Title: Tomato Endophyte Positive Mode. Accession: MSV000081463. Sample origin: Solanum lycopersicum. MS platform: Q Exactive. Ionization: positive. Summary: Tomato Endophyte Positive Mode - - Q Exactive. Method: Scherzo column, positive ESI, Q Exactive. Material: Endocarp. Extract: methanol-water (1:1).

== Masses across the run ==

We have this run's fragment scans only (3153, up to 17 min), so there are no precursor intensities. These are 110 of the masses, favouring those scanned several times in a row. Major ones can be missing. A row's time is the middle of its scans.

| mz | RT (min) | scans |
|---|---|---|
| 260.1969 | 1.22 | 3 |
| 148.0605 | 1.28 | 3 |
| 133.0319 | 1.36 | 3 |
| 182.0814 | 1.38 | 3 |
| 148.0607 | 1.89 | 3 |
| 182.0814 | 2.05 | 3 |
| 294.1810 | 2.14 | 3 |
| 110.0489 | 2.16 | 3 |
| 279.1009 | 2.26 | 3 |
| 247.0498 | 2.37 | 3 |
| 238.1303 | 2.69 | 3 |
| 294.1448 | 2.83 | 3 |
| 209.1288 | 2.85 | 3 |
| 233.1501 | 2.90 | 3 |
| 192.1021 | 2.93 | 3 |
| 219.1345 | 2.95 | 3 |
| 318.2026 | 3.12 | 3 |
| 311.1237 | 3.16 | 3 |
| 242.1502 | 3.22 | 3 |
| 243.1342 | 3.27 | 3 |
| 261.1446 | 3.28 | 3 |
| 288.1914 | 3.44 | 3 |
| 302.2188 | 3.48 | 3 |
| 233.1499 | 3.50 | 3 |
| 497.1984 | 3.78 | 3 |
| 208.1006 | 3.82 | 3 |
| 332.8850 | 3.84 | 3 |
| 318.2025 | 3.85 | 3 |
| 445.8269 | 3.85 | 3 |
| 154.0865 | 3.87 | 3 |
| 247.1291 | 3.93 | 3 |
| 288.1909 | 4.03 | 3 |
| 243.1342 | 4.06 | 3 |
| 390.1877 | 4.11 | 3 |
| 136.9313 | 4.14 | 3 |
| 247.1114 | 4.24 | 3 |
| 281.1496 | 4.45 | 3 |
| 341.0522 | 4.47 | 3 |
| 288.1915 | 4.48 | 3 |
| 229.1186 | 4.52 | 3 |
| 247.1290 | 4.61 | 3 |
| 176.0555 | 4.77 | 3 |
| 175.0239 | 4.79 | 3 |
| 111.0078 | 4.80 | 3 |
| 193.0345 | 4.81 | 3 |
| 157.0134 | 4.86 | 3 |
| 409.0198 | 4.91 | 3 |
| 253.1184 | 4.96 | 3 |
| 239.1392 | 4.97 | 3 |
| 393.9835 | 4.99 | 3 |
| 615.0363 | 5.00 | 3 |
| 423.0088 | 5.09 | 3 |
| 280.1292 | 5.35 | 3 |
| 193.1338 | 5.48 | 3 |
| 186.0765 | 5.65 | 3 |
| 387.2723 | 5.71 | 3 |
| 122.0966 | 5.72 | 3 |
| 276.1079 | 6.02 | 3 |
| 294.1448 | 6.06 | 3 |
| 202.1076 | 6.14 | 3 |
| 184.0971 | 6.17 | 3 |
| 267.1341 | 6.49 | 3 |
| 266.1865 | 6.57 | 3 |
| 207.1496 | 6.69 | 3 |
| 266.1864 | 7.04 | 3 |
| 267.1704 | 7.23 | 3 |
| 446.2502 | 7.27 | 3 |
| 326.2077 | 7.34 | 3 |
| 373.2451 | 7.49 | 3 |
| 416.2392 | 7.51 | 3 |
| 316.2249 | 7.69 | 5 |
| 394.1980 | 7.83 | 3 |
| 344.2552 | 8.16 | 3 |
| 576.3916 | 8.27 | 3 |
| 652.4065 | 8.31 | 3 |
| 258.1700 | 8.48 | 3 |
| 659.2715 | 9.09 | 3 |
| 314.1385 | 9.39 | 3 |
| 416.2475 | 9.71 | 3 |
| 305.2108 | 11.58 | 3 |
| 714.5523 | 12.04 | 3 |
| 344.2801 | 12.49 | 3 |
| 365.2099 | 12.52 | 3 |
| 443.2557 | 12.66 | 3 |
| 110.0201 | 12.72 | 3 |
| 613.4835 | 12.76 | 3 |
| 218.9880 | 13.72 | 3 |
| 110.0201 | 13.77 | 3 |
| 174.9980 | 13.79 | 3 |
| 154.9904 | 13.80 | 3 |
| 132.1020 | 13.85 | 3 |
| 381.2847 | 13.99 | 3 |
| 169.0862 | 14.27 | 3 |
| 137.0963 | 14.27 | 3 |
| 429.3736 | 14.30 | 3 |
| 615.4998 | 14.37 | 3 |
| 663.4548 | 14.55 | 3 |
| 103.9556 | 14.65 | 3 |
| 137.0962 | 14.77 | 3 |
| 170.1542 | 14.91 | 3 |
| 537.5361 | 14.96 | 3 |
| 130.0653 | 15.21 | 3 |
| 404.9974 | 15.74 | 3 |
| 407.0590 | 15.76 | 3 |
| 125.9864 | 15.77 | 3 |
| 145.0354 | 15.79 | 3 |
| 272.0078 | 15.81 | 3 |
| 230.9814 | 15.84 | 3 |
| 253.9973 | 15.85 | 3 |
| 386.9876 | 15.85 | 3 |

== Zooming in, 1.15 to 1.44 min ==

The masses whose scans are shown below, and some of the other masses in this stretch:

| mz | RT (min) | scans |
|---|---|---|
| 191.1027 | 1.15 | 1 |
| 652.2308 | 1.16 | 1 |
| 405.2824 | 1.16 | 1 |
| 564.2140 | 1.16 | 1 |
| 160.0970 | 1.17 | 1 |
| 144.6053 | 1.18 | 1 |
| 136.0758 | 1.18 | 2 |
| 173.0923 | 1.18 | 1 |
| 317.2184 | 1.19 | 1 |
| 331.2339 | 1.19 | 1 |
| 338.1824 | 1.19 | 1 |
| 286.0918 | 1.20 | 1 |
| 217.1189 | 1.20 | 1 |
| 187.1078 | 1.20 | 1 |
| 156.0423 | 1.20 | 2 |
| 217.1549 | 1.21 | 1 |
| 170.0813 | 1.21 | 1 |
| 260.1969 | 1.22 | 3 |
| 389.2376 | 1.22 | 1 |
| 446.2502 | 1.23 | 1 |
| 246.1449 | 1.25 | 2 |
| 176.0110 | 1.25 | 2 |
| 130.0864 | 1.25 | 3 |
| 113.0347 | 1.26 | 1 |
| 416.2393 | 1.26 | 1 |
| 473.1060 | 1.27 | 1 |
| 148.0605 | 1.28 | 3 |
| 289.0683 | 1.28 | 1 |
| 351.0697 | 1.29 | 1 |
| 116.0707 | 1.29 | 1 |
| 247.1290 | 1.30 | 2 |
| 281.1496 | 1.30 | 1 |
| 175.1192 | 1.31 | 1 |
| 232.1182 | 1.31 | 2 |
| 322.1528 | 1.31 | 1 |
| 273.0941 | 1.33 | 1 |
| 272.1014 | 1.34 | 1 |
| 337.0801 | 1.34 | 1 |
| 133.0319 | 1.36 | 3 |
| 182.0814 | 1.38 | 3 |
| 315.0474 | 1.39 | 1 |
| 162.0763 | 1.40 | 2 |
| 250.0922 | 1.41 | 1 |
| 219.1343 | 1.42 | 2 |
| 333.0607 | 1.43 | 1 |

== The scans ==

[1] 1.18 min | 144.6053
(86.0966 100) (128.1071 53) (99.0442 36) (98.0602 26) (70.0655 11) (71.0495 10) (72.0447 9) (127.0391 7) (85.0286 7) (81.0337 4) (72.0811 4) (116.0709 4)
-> No formula scored well. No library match.

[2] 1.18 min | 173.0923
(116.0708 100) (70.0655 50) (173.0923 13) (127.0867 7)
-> [M+H]+ of C7H12N2O3: Glycyl-L-proline, NCC(=O)N1CCCC1C(=O)O, or an isomer much like it. Likely class: Carboxylic acids and derivatives.
Annotated peaks:
70.0655 C4H8N+
116.0708 C5H10NO2+ loss of C2H3NO
127.0867 C6H11N2O+ loss of CH2O2
173.0923 precursor

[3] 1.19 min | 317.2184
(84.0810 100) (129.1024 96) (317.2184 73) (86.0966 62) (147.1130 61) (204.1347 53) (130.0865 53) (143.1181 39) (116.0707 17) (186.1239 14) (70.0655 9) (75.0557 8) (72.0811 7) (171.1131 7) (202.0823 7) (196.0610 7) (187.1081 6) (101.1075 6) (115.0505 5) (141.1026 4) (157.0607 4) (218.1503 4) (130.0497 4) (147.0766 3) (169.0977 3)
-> Ion C14H29N4O4+, likely [M+H]+ of C14H28N4O4; structure open. Likely class: Polypeptides.
Possible structures for C14H28N4O4 [M+H]+ (probability):
0.15 leucylglycyllysine, CC(C)CC(N)C(=O)NCC(=O)NC(CCCCN)C(=O)O
0.06 isoleucylglycyllysine, CCC(C)C(N)C(=O)NCC(=O)NC(CCCCN)C(=O)O
0.79 none of these
Annotated peaks:
70.0655 C4H8N+
72.0811 C4H10N+
75.0557 C2H7N2O+
84.0810 C5H10N+
86.0966 C5H12N+
101.1075 C5H13N2+
115.0505 C4H7N2O2+
116.0707 C5H10NO2+
129.1024 C6H13N2O+
130.0865 C6H12NO2+
141.1026 C7H13N2O+
143.1181 C7H15N2O+
147.1130 C6H15N2O2+
157.0607 C6H9N2O3+
171.1131 C8H15N2O2+
186.1239 C8H16N3O2+
187.1081 C8H15N2O3+
202.0823 C7H12N3O4+
204.1347 C8H18N3O3+
218.1503 C9H20N3O3+ loss of C5H9NO
317.2184 precursor

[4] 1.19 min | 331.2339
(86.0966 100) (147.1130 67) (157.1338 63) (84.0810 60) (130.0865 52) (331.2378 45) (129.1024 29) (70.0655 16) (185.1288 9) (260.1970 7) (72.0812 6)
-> Tentatively alanylisoleucyllysine, CCC(C)C(NC(=O)C(C)N)C(=O)NC(CCCCN)C(=O)O or a related isomer (C15H30N4O4, [M+H]+). Likely class: Polypeptides.
Possible structures for C15H30N4O4 [M+H]+ (probability):
0.08 alanylisoleucyllysine, CCC(C)C(NC(=O)C(C)N)C(=O)NC(CCCCN)C(=O)O
0.06 alanylleucyllysine, CC(C)CC(NC(=O)C(C)N)C(=O)NC(CCCCN)C(=O)O
0.86 none of these
Annotated peaks:
70.0655 C4H8N+
72.0812 C4H10N+
84.0810 C5H10N+
86.0966 C5H12N+
129.1024 C6H13N2O+
130.0865 C6H12NO2+
147.1130 C6H15N2O2+
157.1338 C8H17N2O+
185.1288 C9H17N2O2+
260.1970 C12H26N3O3+ loss of C3H5NO
331.2378 precursor

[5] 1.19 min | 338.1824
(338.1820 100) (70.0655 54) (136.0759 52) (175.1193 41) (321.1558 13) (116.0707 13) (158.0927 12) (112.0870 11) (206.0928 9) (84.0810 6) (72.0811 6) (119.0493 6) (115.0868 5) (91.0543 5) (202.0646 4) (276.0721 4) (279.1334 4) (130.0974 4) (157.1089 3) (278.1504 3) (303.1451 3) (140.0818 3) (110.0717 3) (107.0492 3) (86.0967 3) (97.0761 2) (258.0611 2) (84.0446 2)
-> Likely Kyotorphin, N=C(N)NCCCC(NC(=O)C(N)Cc1ccc(O)cc1)C(=O)O or a close isomer (C15H23N5O4, [M+H]+).
Annotated peaks:
70.0655 C4H8N+
72.0811 C4H10N+
84.0446 C4H6NO+
84.0810 C5H10N+
86.0967 C5H12N+
91.0543 C7H7+
97.0761 C5H9N2+
107.0492 C7H7O+
110.0717 C5H8N3+
112.0870 C5H10N3+
115.0868 C5H11N2O+
116.0707 C5H10NO2+
119.0493 C8H7O+
130.0974 C5H12N3O+
136.0759 C8H10NO+
140.0818 C6H10N3O+
157.1089 C6H13N4O+
158.0927 C6H12N3O2+
175.1193 C6H15N4O2+
206.0928 C10H12N3O2+
278.1504 C14H20N3O3+ loss of CH4N2O
279.1334 C14H19N2O4+ loss of CH5N3
303.1451 C15H19N4O3+ loss of H2O + NH3
321.1558 C15H21N4O4+ loss of NH3
338.1820 precursor

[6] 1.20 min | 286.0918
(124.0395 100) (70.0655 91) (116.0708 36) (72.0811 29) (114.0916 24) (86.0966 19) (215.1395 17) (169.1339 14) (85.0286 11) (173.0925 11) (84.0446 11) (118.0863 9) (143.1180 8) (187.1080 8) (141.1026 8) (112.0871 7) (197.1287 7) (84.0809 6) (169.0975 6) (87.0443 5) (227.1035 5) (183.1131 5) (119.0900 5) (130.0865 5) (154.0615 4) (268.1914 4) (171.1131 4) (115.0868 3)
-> Ion formula probably C12H16NO7+. A better scan would help confirm this.
Possible structures for C12H15NO7 [M+H]+ (probability):
0.18 Buchananine, O=C(OCC1OC(O)C(O)C(O)C1O)c1cccnc1
0.04 O=CC(O)C(O)C(O)C(O)COC(=O)c1ccncc1
0.04 O=CC(O)C(O)C(O)C(O)COC(=O)c1cccnc1
0.74 none of these
Annotated peaks:
70.0655 C4H8N+
72.0811 C4H10N+
84.0446 C4H6NO+
84.0809 C5H10N+
85.0286 C4H5O2+
86.0966 C5H12N+
87.0443 C4H7O2+
114.0916 C6H12NO+
116.0708 C5H10NO2+
118.0863 C5H12NO2+
124.0395 C6H6NO2+
130.0865 C6H12NO2+

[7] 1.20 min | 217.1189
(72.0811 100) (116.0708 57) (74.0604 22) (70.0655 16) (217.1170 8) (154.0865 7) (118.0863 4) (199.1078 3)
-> Ion C9H17N2O4+, likely [M+H]+ of C9H16N2O4; structure open. Likely class: Carboxylic acids and derivatives.
Annotated peaks:
70.0655 C4H8N+
72.0811 C4H10N+
74.0604 C3H8NO+
116.0708 C5H10NO2+
154.0865 C8H12NO2+ loss of CH5NO2
217.1170 precursor

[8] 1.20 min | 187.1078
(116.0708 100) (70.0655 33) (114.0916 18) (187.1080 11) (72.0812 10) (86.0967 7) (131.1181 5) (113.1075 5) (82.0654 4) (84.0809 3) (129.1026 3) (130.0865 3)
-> Likely Alanyl-proline, CC(N)C(=O)N1CCCC1C(=O)O or a close isomer (C8H14N2O3, [M+H]+). Likely class: Carboxylic acids and derivatives.
Annotated peaks:
70.0655 C4H8N+
72.0812 C4H10N+
86.0967 C5H12N+
113.1075 C6H13N2+ loss of C2H2O3
114.0916 C6H12NO+ loss of C2H3NO2
116.0708 C5H10NO2+ loss of C3H5NO
131.1181 C6H15N2O+ loss of C2O2
187.1080 precursor

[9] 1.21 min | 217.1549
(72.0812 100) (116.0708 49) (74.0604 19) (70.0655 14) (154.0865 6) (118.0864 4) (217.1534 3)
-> Ion C10H21N2O3+, likely [M+H]+ of C10H20N2O3; structure open. Likely class: Carboxylic acids and derivatives.
Possible structures for C10H20N2O3 [M+H]+ (probability):
0.16 Valylvaline, CC(C)C(N)C(=O)NC(C(=O)O)C(C)C
0.84 none of these
Annotated peaks:
70.0655 C4H8N+
72.0812 C4H10N+
74.0604 C3H8NO+
116.0708 C5H10NO2+
154.0865 C8H12NO2+
217.1534 precursor

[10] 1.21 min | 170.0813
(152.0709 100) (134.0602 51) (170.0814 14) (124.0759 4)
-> [M+H]+ of C8H11NO3: pyridoxine, Cc1ncc(CO)c(CO)c1O.
Possible structures for C8H11NO3 [M+H]+ (probability):
0.91 pyridoxine, Cc1ncc(CO)c(CO)c1O
0.09 none of these
Annotated peaks:
134.0602 C8H8NO+ loss of 2 H2O
152.0709 C8H10NO2+ loss of H2O
170.0814 precursor

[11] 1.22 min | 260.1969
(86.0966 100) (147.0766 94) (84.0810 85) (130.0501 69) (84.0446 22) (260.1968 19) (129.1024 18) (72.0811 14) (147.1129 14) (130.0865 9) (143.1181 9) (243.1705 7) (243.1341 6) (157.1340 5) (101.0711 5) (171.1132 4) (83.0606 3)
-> Ion C12H26N3O3+, likely [M+H]+ of C12H25N3O3; structure open. Likely class: Carboxylic acids and derivatives.
Annotated peaks:
72.0811 C4H10N+
84.0446 C4H6NO+
84.0810 C5H10N+
86.0966 C5H12N+
101.0711 C4H9N2O+
129.1024 C6H13N2O+
130.0501 C5H8NO3+
130.0865 C6H12NO2+
143.1181 C7H15N2O+
147.0766 C5H11N2O3+
147.1129 C6H15N2O2+
157.1340 C8H17N2O+
243.1705 C12H23N2O3+ loss of NH3
260.1968 precursor

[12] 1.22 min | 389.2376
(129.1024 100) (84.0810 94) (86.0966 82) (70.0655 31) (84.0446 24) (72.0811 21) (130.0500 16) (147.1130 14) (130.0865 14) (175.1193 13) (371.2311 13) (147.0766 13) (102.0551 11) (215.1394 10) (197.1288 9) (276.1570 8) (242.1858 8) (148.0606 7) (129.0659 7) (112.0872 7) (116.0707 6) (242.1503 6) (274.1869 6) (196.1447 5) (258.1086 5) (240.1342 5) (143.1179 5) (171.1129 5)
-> Tentatively glutamylleucyllysine, CC(C)CC(NC(=O)C(N)CCC(=O)O)C(=O)NC(CCCCN)C(=O)O or a related isomer (C17H32N4O6, [M+H]+). Likely class: Polypeptides.
Possible structures for C17H32N4O6 [M+H]+ (probability):
0.21 glutamylleucyllysine, CC(C)CC(NC(=O)C(N)CCC(=O)O)C(=O)NC(CCCCN)C(=O)O
0.09 leucylglutamyllysine, CC(C)CC(N)C(=O)NC(CCC(=O)O)C(=O)NC(CCCCN)C(=O)O
0.06 glutamylisoleucyllysine, CCC(C)C(NC(=O)C(N)CCC(=O)O)C(=O)NC(CCCCN)C(=O)O
0.04 IEK, CCC(C)C(N)C(=O)NC(CCC(=O)O)C(=O)NC(CCCCN)C(=O)O
0.60 none of these
Annotated peaks:
70.0655 C4H8N+
72.0811 C4H10N+
84.0446 C4H6NO+
84.0810 C5H10N+
86.0966 C5H12N+
102.0551 C4H8NO2+
112.0872 C5H10N3+
116.0707 C5H10NO2+
129.0659 C5H9N2O2+
129.1024 C6H13N2O+
130.0500 C5H8NO3+
130.0865 C6H12NO2+
143.1179 C7H15N2O+
147.0766 C5H11N2O3+
147.1130 C6H15N2O2+
148.0606 C5H10NO4+
171.1129 C8H15N2O2+
175.1193 C6H15N4O2+
196.1447 C10H18N3O+
197.1288 C10H17N2O2+
215.1394 C10H19N2O3+
240.1342 C11H18N3O3+
242.1503 C11H20N3O3+
242.1858 C12H24N3O2+
258.1086 C10H16N3O5+
371.2311 C17H31N4O5+ loss of H2O

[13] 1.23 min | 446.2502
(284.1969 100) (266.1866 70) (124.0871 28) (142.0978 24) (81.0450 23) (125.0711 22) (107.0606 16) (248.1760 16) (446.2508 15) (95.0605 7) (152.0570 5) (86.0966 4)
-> Ion C20H36N3O8+, likely [M+H]+ of C20H35N3O8; structure open.
Annotated peaks:
81.0450 C4H5N2+
95.0605 C5H7N2+
107.0606 C6H7N2+
124.0871 C6H10N3+
125.0711 C6H9N2O+
142.0978 C6H12N3O+
248.1760 C14H22N3O+
266.1866 C14H24N3O2+
284.1969 C14H26N3O3+
446.2508 precursor

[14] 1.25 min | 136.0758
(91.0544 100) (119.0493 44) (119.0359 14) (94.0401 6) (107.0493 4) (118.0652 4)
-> Composition C8H10NO+; not identified further. Possibly formed in the source.
Annotated peaks:
91.0544 C7H7+ loss of CH3NO
107.0493 C7H7O+ loss of CH3N
119.0493 C8H7O+ loss of NH3

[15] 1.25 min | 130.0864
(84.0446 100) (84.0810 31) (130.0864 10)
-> Composition C6H12NO2+; not identified further. Likely class: Carboxylic acids and derivatives. Possibly formed in the source.
Annotated peaks:
84.0446 C4H6NO+ loss of C2H6O
84.0810 C5H10N+ loss of CH2O2
130.0864 precursor

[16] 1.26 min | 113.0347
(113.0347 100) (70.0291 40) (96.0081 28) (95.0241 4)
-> [M+H]+ of C4H4N2O2, probably Uracil, O=c1cc[nH]c(=O)[nH]1. Likely class: Diazines.
Possible structures for C4H4N2O2 [M+H]+ (probability):
0.80 Uracil, O=c1cc[nH]c(=O)[nH]1
0.20 none of these
Annotated peaks:
70.0291 C3H4NO+ loss of HNCO
95.0241 C4H3N2O+ loss of H2O
96.0081 C4H2NO2+ loss of NH3
113.0347 precursor

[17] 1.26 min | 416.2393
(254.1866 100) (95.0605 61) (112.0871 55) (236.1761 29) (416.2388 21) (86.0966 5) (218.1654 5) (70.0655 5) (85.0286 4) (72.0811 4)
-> Ion C19H34N3O7+, likely [M+H]+ of C19H33N3O7; structure open.
Annotated peaks:
70.0655 C4H8N+
85.0286 C4H5O2+
86.0966 C5H12N+
95.0605 C5H7N2+
112.0871 C5H10N3+
218.1654 C13H20N3+
236.1761 C13H22N3O+
254.1866 C13H24N3O2+
416.2388 precursor

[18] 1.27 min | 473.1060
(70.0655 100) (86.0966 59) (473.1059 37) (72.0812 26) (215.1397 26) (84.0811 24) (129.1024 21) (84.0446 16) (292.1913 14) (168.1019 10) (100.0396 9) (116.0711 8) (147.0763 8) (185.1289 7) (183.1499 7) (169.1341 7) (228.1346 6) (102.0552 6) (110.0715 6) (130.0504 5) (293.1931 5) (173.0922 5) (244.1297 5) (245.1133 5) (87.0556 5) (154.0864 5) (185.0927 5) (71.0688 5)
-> Fragments with one fitting formula: 173.0922 C7H13N2O3+, 169.1341 C9H17N2O+, 147.0763 C5H11N2O3+, 130.0504 C5H8NO3+, 129.1024 C6H13N2O+, 116.0711 C5H10NO2+, 110.0715 C5H8N3+, 102.0552 C4H8NO2+, 100.0396 C4H6NO2+, 86.0966 C5H12N+, 84.0811 C5H10N+, 84.0446 C4H6NO+, 72.0812 C4H10N+, 70.0655 C4H8N+. Possible markers: 86.0966 (leucine or isoleucine immonium), 84.0811 (lysine or pipecolate immonium), 84.0446 (glutamate or glutamine fragment). No formula scored well. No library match.

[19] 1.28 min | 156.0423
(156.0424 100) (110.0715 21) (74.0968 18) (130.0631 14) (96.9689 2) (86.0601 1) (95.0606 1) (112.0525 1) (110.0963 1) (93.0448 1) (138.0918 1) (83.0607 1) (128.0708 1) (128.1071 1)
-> Ion formula probably C5H11KNO2+. Another ion of the same compound would help confirm this.

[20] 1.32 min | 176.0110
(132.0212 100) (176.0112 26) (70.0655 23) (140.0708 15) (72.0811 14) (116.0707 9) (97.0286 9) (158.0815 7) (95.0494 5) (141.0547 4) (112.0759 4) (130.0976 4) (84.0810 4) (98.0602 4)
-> Composition C7H7KNO2+; not identified further. Another ion of the same compound would help confirm this.
Annotated peaks:
95.0494 C6H7O+ loss of CKNO
97.0286 C5H5O2+ loss of C2H2KN
132.0212 C6H7KN+ loss of CO2
176.0112 precursor

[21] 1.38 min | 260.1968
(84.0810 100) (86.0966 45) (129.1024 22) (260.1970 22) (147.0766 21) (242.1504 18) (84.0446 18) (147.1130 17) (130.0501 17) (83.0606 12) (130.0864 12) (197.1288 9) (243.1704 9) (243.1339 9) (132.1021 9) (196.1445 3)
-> Tentative: Lysyl-Isoleucine (C12H25N3O3, [M+H]+), CCC(C)C(NC(=O)C(N)CCCCN)C(=O)O, or a close isomer. Ambiguous: isoleucyl-lysine (CCC(C)C(N)C(=O)NC(CCCCN)C(=O)O) fits too. Belongs to Organic acids and derivatives / Carboxylic acids and derivatives.
Annotated peaks:
84.0446 C4H6NO+
84.0810 C5H10N+
86.0966 C5H12N+
129.1024 C6H13N2O+
130.0501 C5H8NO3+
130.0864 C6H12NO2+
132.1021 C6H14NO2+
147.0766 C5H11N2O3+
147.1130 C6H15N2O2+
243.1704 C12H23N2O3+ loss of NH3
260.1970 precursor

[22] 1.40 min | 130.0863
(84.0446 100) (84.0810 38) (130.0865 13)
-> Ion C6H12NO2+, likely [M+H]+ of C6H11NO2; structure open. Likely class: Carboxylic acids and derivatives.
Possible structures for C6H11NO2 [M+H]+ (probability):
0.25 Pipecolic acid, O=C(O)C1CCCCN1
0.75 none of these
Annotated peaks:
84.0446 C4H6NO+ loss of C2H6O
84.0810 C5H10N+ loss of CH2O2
130.0865 precursor

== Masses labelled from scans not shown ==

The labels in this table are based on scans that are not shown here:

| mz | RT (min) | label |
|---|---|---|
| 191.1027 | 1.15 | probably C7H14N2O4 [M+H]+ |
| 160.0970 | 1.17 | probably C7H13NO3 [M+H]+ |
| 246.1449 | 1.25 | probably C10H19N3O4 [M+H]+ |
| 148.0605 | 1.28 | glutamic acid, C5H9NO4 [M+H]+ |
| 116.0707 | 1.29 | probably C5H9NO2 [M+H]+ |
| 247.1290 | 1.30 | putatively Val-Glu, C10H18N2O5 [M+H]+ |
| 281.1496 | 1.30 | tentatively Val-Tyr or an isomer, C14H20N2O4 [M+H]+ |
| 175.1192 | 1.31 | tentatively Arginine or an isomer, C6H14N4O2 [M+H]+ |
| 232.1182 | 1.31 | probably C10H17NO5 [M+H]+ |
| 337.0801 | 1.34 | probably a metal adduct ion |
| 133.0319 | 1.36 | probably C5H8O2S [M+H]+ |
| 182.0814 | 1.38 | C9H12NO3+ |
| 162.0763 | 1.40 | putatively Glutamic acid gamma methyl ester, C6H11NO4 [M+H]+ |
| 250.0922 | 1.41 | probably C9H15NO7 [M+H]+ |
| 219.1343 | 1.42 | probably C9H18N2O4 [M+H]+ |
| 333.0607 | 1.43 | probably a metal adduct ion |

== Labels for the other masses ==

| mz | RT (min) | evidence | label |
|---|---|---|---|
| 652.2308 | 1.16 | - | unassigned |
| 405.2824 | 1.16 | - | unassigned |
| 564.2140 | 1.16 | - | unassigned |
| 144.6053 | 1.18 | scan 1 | unassigned |
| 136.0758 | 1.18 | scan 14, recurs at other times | C8H10NO+ (perhaps background, or a peak's tail) |
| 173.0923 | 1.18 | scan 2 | Glycyl-L-proline or an isomer, C7H12N2O3 [M+H]+ |
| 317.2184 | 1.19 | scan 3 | probably C14H28N4O4 [M+H]+ |
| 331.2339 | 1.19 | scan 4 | tentatively alanylisoleucyllysine or an isomer, C15H30N4O4 [M+H]+ |
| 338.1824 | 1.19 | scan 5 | likely Kyotorphin or an isomer, C15H23N5O4 [M+H]+ |
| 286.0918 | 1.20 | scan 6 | tentatively C12H16NO7+ |
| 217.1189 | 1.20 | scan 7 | probably C9H16N2O4 [M+H]+ |
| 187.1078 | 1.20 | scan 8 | likely Alanyl-proline or an isomer, C8H14N2O3 [M+H]+ |
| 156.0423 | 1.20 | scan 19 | tentatively C5H11KNO2+ |
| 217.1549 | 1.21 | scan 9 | probably C10H20N2O3 [M+H]+ |
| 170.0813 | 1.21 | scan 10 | pyridoxine, C8H11NO3 [M+H]+ |
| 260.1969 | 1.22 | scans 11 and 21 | tentatively Lysyl-Isoleucine or an isomer, C12H25N3O3 [M+H]+ |
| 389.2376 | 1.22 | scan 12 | tentatively glutamylleucyllysine or an isomer, C17H32N4O6 [M+H]+ |
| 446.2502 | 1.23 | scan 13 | probably C20H35N3O8 [M+H]+ |
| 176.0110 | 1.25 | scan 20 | probably C7H7KNO2+ |
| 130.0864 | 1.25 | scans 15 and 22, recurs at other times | probably C6H11NO2 [M+H]+ (perhaps background, or a peak's tail) |
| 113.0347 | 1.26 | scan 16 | likely Uracil, C4H4N2O2 [M+H]+ |
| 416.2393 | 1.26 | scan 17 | probably C19H33N3O7 [M+H]+ |
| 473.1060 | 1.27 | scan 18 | unassigned |
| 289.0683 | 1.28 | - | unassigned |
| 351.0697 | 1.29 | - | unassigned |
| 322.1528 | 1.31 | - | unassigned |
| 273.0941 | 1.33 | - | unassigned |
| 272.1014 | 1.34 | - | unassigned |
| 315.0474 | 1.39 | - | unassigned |